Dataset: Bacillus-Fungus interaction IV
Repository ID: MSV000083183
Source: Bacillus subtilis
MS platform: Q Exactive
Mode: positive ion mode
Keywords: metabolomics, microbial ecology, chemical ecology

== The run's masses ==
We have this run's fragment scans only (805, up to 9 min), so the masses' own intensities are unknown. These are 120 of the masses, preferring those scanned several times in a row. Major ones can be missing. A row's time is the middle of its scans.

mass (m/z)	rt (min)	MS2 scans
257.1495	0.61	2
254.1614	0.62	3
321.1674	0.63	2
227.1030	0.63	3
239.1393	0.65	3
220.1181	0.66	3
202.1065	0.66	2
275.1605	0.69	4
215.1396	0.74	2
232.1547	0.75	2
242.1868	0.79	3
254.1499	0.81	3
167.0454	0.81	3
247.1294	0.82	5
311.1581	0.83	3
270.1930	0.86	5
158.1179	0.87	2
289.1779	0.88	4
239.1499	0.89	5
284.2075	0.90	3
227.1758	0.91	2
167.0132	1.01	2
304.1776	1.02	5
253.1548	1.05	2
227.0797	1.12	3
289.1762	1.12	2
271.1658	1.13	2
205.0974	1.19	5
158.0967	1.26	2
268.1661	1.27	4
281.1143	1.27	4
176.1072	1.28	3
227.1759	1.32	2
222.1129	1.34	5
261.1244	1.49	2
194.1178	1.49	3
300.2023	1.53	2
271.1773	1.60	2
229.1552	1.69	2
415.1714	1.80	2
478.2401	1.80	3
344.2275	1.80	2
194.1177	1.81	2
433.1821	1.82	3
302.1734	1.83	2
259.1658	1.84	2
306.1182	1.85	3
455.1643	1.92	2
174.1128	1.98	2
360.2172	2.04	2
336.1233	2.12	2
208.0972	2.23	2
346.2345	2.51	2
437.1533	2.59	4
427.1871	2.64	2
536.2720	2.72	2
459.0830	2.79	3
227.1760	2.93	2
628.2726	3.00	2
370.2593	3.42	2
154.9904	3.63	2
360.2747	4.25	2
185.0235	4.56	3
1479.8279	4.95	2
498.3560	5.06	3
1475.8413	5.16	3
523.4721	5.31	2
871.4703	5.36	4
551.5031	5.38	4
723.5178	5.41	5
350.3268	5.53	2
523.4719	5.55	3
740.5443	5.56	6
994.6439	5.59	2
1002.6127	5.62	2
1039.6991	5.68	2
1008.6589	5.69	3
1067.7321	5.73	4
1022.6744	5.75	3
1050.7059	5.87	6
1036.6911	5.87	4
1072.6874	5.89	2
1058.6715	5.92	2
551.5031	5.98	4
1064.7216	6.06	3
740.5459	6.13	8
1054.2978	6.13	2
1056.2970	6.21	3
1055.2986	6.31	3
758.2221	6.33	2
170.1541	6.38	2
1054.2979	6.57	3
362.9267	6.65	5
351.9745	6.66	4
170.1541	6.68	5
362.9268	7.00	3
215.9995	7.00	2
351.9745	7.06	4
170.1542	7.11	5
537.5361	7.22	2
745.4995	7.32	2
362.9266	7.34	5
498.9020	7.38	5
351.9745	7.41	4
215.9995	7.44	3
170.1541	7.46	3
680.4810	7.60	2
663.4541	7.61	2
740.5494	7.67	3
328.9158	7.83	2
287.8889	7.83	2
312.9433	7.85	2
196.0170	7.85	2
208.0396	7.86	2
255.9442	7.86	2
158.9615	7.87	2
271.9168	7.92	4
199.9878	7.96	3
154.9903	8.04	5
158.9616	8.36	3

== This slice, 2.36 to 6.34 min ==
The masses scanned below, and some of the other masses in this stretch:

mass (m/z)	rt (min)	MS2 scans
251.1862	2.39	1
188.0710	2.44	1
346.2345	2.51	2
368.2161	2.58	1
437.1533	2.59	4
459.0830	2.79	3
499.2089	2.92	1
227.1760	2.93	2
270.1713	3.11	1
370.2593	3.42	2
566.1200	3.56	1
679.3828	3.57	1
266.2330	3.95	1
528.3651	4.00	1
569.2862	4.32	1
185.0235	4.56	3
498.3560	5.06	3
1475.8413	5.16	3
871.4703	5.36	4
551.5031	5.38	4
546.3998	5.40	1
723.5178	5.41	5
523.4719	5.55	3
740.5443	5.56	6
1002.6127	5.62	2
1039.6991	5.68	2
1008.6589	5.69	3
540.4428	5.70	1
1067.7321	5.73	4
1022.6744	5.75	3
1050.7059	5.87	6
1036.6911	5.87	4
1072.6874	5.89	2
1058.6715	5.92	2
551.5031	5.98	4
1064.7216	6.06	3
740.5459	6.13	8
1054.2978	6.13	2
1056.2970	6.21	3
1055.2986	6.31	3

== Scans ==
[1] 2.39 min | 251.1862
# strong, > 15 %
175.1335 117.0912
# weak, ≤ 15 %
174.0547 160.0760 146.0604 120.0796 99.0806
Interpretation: Ion C12H27O5+, likely [M+H]+ of C12H26O5; structure open. Class: Organooxygen compounds.
Annotated peaks: 99.0806 C6H11O+ | 117.0912 C6H13O2+ (loss of C6H14O3) | 175.1335 C9H19O3+ (loss of C3H8O2)
Structure candidates for C12H26O5 [M+H]+, most likely first: CC(O)COCC(C)OC(C)COCC(C)O, p=29% | Tetrapropylene glycol, CC(O)COC(C)COC(C)COC(C)CO, p=18% | CC(O)COC(C)COCC(C)OCC(C)O, p=17% | 1-[2-[2-(2-hydroxypropoxy)propoxy]propoxy]propan-2-ol, CC(O)COCC(C)OCC(C)OCC(C)O, p=9% | 3-[3-[3-(3-hydroxypropoxy)propoxy]propoxy]propan-1-ol, OCCCOCCCOCCCOCCCO, p=9% | other, p=18%

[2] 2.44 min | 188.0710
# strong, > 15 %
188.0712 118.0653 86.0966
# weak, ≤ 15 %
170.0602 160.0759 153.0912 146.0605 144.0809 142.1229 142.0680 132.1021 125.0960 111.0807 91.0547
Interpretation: The ion is C11H10NO2+.
Annotated peaks: 118.0653 C8H8N+ (loss of C3H2O2) | 146.0605 C9H8NO+ (loss of C2H2O) | 160.0759 C10H10NO+ (loss of CO) | 188.0712 C11H10NO2+ precursor

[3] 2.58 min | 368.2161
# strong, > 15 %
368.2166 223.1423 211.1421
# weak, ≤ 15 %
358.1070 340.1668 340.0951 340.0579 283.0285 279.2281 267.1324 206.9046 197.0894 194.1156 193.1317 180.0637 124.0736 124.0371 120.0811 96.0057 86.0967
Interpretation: Ion C16H31N3NaO5+, likely [M+Na]+ of C16H31N3O5; structure open.
Annotated peaks: 86.0967 C5H12N+ | 96.0057 C2H3NNaO2+ | 124.0736 C5H11NNaO+ | 180.0637 C7H11NNaO3+ (loss of C9H20N2O2) | 193.1317 C9H18N2NaO+ (loss of C7H13NO4) | 194.1156 C9H17NNaO2+ (loss of C7H14N2O3) | 197.0894 C7H14N2NaO3+ (loss of C9H17NO2) | 211.1421 C9H20N2NaO2+ (loss of C7H11NO3) | 223.1423 C10H20N2NaO2+ (loss of C6H11NO3) | 267.1324 C11H20N2NaO4+ (loss of C5H11NO) | 368.2166 C16H31N3NaO5+ precursor

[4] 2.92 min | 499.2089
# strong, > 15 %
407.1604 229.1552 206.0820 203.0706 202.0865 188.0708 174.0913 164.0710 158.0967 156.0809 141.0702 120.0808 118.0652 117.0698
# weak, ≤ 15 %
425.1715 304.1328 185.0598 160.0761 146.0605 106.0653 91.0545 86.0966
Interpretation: Small ions: 158.0967 C11H12N+, 156.0809 C11H10N+, 141.0702 C11H9+, 120.0808 C8H10N+, 118.0652 C8H8N+, 117.0698 C9H9+, 106.0653 C7H8N+, 91.0545 C7H7+, 86.0966 C5H12N+. Commonly read as 120.0808 (phenylalanine immonium), though other structures fit.

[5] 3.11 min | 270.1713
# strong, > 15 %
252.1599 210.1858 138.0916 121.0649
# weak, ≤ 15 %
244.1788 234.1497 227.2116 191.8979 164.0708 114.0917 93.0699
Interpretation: Ion C14H24NO4+, likely [M+H]+ of C14H23NO4; structure open.
Annotated peaks: 93.0699 C7H9+ (loss of C7H15NO4) | 121.0649 C8H9O+ (loss of C6H15NO3) | 138.0916 C8H12NO+ (loss of C6H12O3) | 234.1497 C14H20NO2+ (loss of 2 H2O) | 252.1599 C14H22NO3+ (loss of H2O)

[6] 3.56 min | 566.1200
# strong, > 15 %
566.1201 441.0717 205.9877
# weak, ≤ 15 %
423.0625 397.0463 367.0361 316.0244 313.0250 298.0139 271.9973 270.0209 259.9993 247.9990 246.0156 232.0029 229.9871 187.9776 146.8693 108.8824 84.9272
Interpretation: Candidate ion formulas, none certain: C21H28NO15S+ 0.13.

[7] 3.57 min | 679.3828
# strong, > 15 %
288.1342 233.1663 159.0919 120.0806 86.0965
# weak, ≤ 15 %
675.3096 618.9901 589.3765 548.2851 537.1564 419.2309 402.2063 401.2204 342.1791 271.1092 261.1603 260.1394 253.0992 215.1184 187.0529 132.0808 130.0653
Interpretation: Ion C36H51N6O7+, likely [M+H]+ of C36H50N6O7; structure open.
Annotated peaks: 86.0965 C5H12N+ | 120.0806 C8H10N+ | 130.0653 C9H8N+ | 132.0808 C9H10N+ | 159.0919 C10H11N2+ | 215.1184 C13H15N2O+ | 233.1663 C14H21N2O+ | 260.1394 C14H18N3O2+ | 261.1603 C15H21N2O2+ | 271.1092 C15H15N2O3+ | 288.1342 C15H18N3O3+ | 402.2063 C26H28NO3+ | 548.2851 C30H38N5O5+ (loss of C6H13NO2)

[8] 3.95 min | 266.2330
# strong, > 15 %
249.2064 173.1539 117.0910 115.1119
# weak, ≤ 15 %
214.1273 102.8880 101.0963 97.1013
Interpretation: Likely Tri(propylene glycol) butyl ether, CCCCOCC(C)OCC(C)OCC(C)O (C13H28O4, [M+NH4]+). Class: Organooxygen compounds.
Annotated peaks: 97.1013 C7H13+ | 101.0963 C6H13O+ | 115.1119 C7H15O+ (piece *C(C)COCCCC) | 117.0910 C6H13O2+ (piece *CC(C)OCC(C)O) | 173.1539 C10H21O2+ (piece *C(C)COC(C)COCCCC) | 249.2064 C13H29O4+ (loss of NH3)
Structure candidates for C13H28O4 [M+NH4]+, most likely first: Tri(propylene glycol) butyl ether, CCCCOCC(C)OCC(C)OCC(C)O, p=71% | 3-[3-(3-butoxypropoxy)propoxy]propan-1-ol, CCCCOCCCOCCCOCCCO, p=8% | other, p=21%

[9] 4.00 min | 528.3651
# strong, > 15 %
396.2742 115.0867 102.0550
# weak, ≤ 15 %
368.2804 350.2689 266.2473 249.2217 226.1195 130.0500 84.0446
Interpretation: Ion C27H50N3O7+, likely [M+H]+ of C27H49N3O7; structure open. Class: Carboxylic acids and derivatives.
Annotated peaks: 84.0446 C4H6NO+ | 102.0550 C4H8NO2+ | 115.0867 C5H11N2O+ | 226.1195 C10H16N3O3+ | 368.2804 C21H38NO4+ (loss of C6H12N2O3) | 396.2742 C22H38NO5+ (loss of C5H12N2O2)

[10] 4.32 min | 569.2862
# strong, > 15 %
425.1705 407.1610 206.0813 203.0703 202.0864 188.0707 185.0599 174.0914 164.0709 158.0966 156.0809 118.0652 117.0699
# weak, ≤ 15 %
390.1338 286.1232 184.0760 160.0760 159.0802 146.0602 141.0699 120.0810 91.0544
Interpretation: Ion C31H41N2O8+, likely [M+H]+ of C31H40N2O8; structure open.
Annotated peaks: 91.0544 C7H7+ | 117.0699 C9H9+ | 118.0652 C8H8N+ | 120.0810 C8H10N+ | 141.0699 C11H9+ | 146.0602 C9H8NO+ | 156.0809 C11H10N+ | 158.0966 C11H12N+ | 159.0802 C11H11O+ | 160.0760 C10H10NO+ | 164.0709 C9H10NO2+ | 174.0914 C11H12NO+ | 184.0760 C12H10NO+ | 185.0599 C12H9O2+ | 188.0707 C11H10NO2+ | 202.0864 C12H12NO2+ | 203.0703 C12H11O3+ | 206.0813 C11H12NO3+ | 286.1232 C20H16NO+ | 407.1610 C23H23N2O5+ (loss of C8H18O3) | 425.1705 C23H25N2O6+ (loss of C8H16O2)

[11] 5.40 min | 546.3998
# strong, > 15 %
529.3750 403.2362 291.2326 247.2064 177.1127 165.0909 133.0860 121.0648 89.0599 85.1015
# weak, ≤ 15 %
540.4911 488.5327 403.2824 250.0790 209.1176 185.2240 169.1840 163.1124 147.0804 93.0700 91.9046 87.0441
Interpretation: Tentatively CCCCCCCCCc1ccc(OCCOCCOCCOCCOCCOCCOCCO)cc1 or a related isomer (C29H52O8, [M+NH4]+). Class: Benzene and substituted derivatives.
Annotated peaks: 85.1015 C6H13+ | 87.0441 C4H7O2+ | 93.0700 C7H9+ | 121.0648 C8H9O+ | 147.0804 C10H11O+ | 163.1124 C11H15O+ | 165.0909 C10H13O2+ | 209.1176 C12H17O3+ | 247.2064 C17H27O+ | 291.2326 C19H31O2+ | 529.3750 C29H53O8+ (loss of NH3)
Structure candidates for C29H52O8 [M+NH4]+, most likely first: CCCCCCCCCc1ccc(OCCOCCOCCOCCOCCOCCOCCO)cc1, p=22% | CCCCCCC(C)(C)c1ccc(OCCOCCOCCOCCOCCOCCOCCO)cc1, p=18% | other, p=60%

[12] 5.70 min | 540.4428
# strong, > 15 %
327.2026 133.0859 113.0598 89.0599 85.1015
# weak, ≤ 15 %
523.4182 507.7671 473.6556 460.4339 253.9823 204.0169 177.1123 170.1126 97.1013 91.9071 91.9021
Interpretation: Tentatively CCCCCCCCCCCCCCOCCOCCOCCOCCOCCOCCOCCO or a related isomer (C28H58O8, [M+NH4]+). Class: Organooxygen compounds.
Annotated peaks: 85.1015 C6H13+ | 97.1013 C7H13+ | 113.0598 C6H9O2+ | 327.2026 C14H31O8+ | 460.4339 C27H58NO4+ (loss of CH4O4) | 523.4182 C28H59O8+ (loss of NH3)

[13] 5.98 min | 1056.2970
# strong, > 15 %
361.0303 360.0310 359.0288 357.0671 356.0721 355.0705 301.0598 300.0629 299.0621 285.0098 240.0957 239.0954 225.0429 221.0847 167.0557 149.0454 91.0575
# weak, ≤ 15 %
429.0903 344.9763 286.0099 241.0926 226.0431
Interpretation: Likely siloxane background ion.

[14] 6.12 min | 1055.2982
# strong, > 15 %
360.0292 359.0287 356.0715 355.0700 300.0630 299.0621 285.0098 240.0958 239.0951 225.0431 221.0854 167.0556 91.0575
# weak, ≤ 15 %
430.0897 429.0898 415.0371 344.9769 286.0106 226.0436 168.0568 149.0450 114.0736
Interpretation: Likely siloxane background ion.

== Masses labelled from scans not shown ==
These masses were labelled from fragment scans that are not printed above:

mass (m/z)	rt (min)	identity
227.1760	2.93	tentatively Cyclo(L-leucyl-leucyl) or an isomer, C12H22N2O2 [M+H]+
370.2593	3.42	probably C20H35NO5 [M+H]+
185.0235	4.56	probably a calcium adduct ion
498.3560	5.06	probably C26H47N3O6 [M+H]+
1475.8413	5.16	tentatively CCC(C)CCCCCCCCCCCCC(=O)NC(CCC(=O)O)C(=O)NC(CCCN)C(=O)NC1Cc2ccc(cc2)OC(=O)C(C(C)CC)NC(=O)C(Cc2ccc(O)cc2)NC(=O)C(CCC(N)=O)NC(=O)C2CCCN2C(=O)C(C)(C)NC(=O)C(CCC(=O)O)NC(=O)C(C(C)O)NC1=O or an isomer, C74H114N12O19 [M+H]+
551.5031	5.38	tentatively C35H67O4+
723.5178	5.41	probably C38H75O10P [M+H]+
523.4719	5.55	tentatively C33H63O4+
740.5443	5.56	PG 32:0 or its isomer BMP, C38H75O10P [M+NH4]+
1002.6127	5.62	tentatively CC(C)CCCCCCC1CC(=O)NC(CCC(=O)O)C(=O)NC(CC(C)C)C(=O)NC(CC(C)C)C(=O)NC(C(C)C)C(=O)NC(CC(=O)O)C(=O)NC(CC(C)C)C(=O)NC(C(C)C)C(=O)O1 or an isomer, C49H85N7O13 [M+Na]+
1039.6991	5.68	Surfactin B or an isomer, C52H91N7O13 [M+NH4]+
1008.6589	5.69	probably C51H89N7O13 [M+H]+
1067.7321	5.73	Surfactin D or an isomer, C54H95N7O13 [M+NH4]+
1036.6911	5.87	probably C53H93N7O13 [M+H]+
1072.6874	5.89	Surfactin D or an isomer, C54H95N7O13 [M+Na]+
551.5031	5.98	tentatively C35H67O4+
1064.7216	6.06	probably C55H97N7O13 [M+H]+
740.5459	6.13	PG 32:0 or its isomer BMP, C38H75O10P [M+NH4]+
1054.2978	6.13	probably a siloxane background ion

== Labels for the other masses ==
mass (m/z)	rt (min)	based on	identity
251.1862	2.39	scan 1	probably C12H26O5 [M+H]+
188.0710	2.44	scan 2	C11H10NO2+
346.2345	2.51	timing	probably [M+H]+ of the molecule that gives 368.2161 (C16H31N3O5)
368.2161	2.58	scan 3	probably C16H31N3O5 [M+Na]+
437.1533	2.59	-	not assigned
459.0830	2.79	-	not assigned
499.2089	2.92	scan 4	not assigned
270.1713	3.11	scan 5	probably C14H23NO4 [M+H]+
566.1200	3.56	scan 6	not assigned
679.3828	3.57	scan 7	probably C36H50N6O7 [M+H]+
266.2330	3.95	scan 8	likely Tri(propylene glycol) butyl ether, C13H28O4 [M+NH4]+, usually a lab contaminant
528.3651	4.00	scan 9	probably C27H49N3O7 [M+H]+
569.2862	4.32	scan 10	probably C31H40N2O8 [M+H]+
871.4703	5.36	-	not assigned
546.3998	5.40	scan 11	tentatively CCCCCCCCCc1ccc(OCCOCCOCCOCCOCCOCCOCCO)cc1 or an isomer, C29H52O8 [M+NH4]+, usually a lab contaminant
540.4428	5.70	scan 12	tentatively CCCCCCCCCCCCCCOCCOCCOCCOCCOCCOCCOCCO or an isomer, C28H58O8 [M+NH4]+, usually a lab contaminant
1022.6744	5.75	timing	probably [M+H]+ of the molecule that gives 1039.6991 (Surfactin B or an isomer)
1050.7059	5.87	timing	probably [M+H]+ of the molecule that gives 1072.6874 (Surfactin D or an isomer)
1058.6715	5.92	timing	probably [M+Na]+ of the molecule that gives 1036.6911 (C53H93N7O13)
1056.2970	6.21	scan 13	probably a siloxane background ion
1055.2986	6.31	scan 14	probably a siloxane background ion

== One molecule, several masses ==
- At 2.58 min, 2 masses probably come from one molecule, C16H31N3O5: 368.2161 [M+Na]+ and 346.2345 [M+H]+.
- At 5.68 min, 2 masses probably come from one molecule, Surfactin B or an isomer (C52H91N7O13): 1039.6991 [M+NH4]+ and 1022.6744 [M+H]+.
- At 5.87 min, 2 masses probably come from one molecule, C53H93N7O13: 1036.6911 [M+H]+ and 1058.6715 [M+Na]+.
- At 5.89 min, 2 masses probably come from one molecule, Surfactin D or an isomer (C54H95N7O13): 1072.6874 [M+Na]+ and 1050.7059 [M+H]+.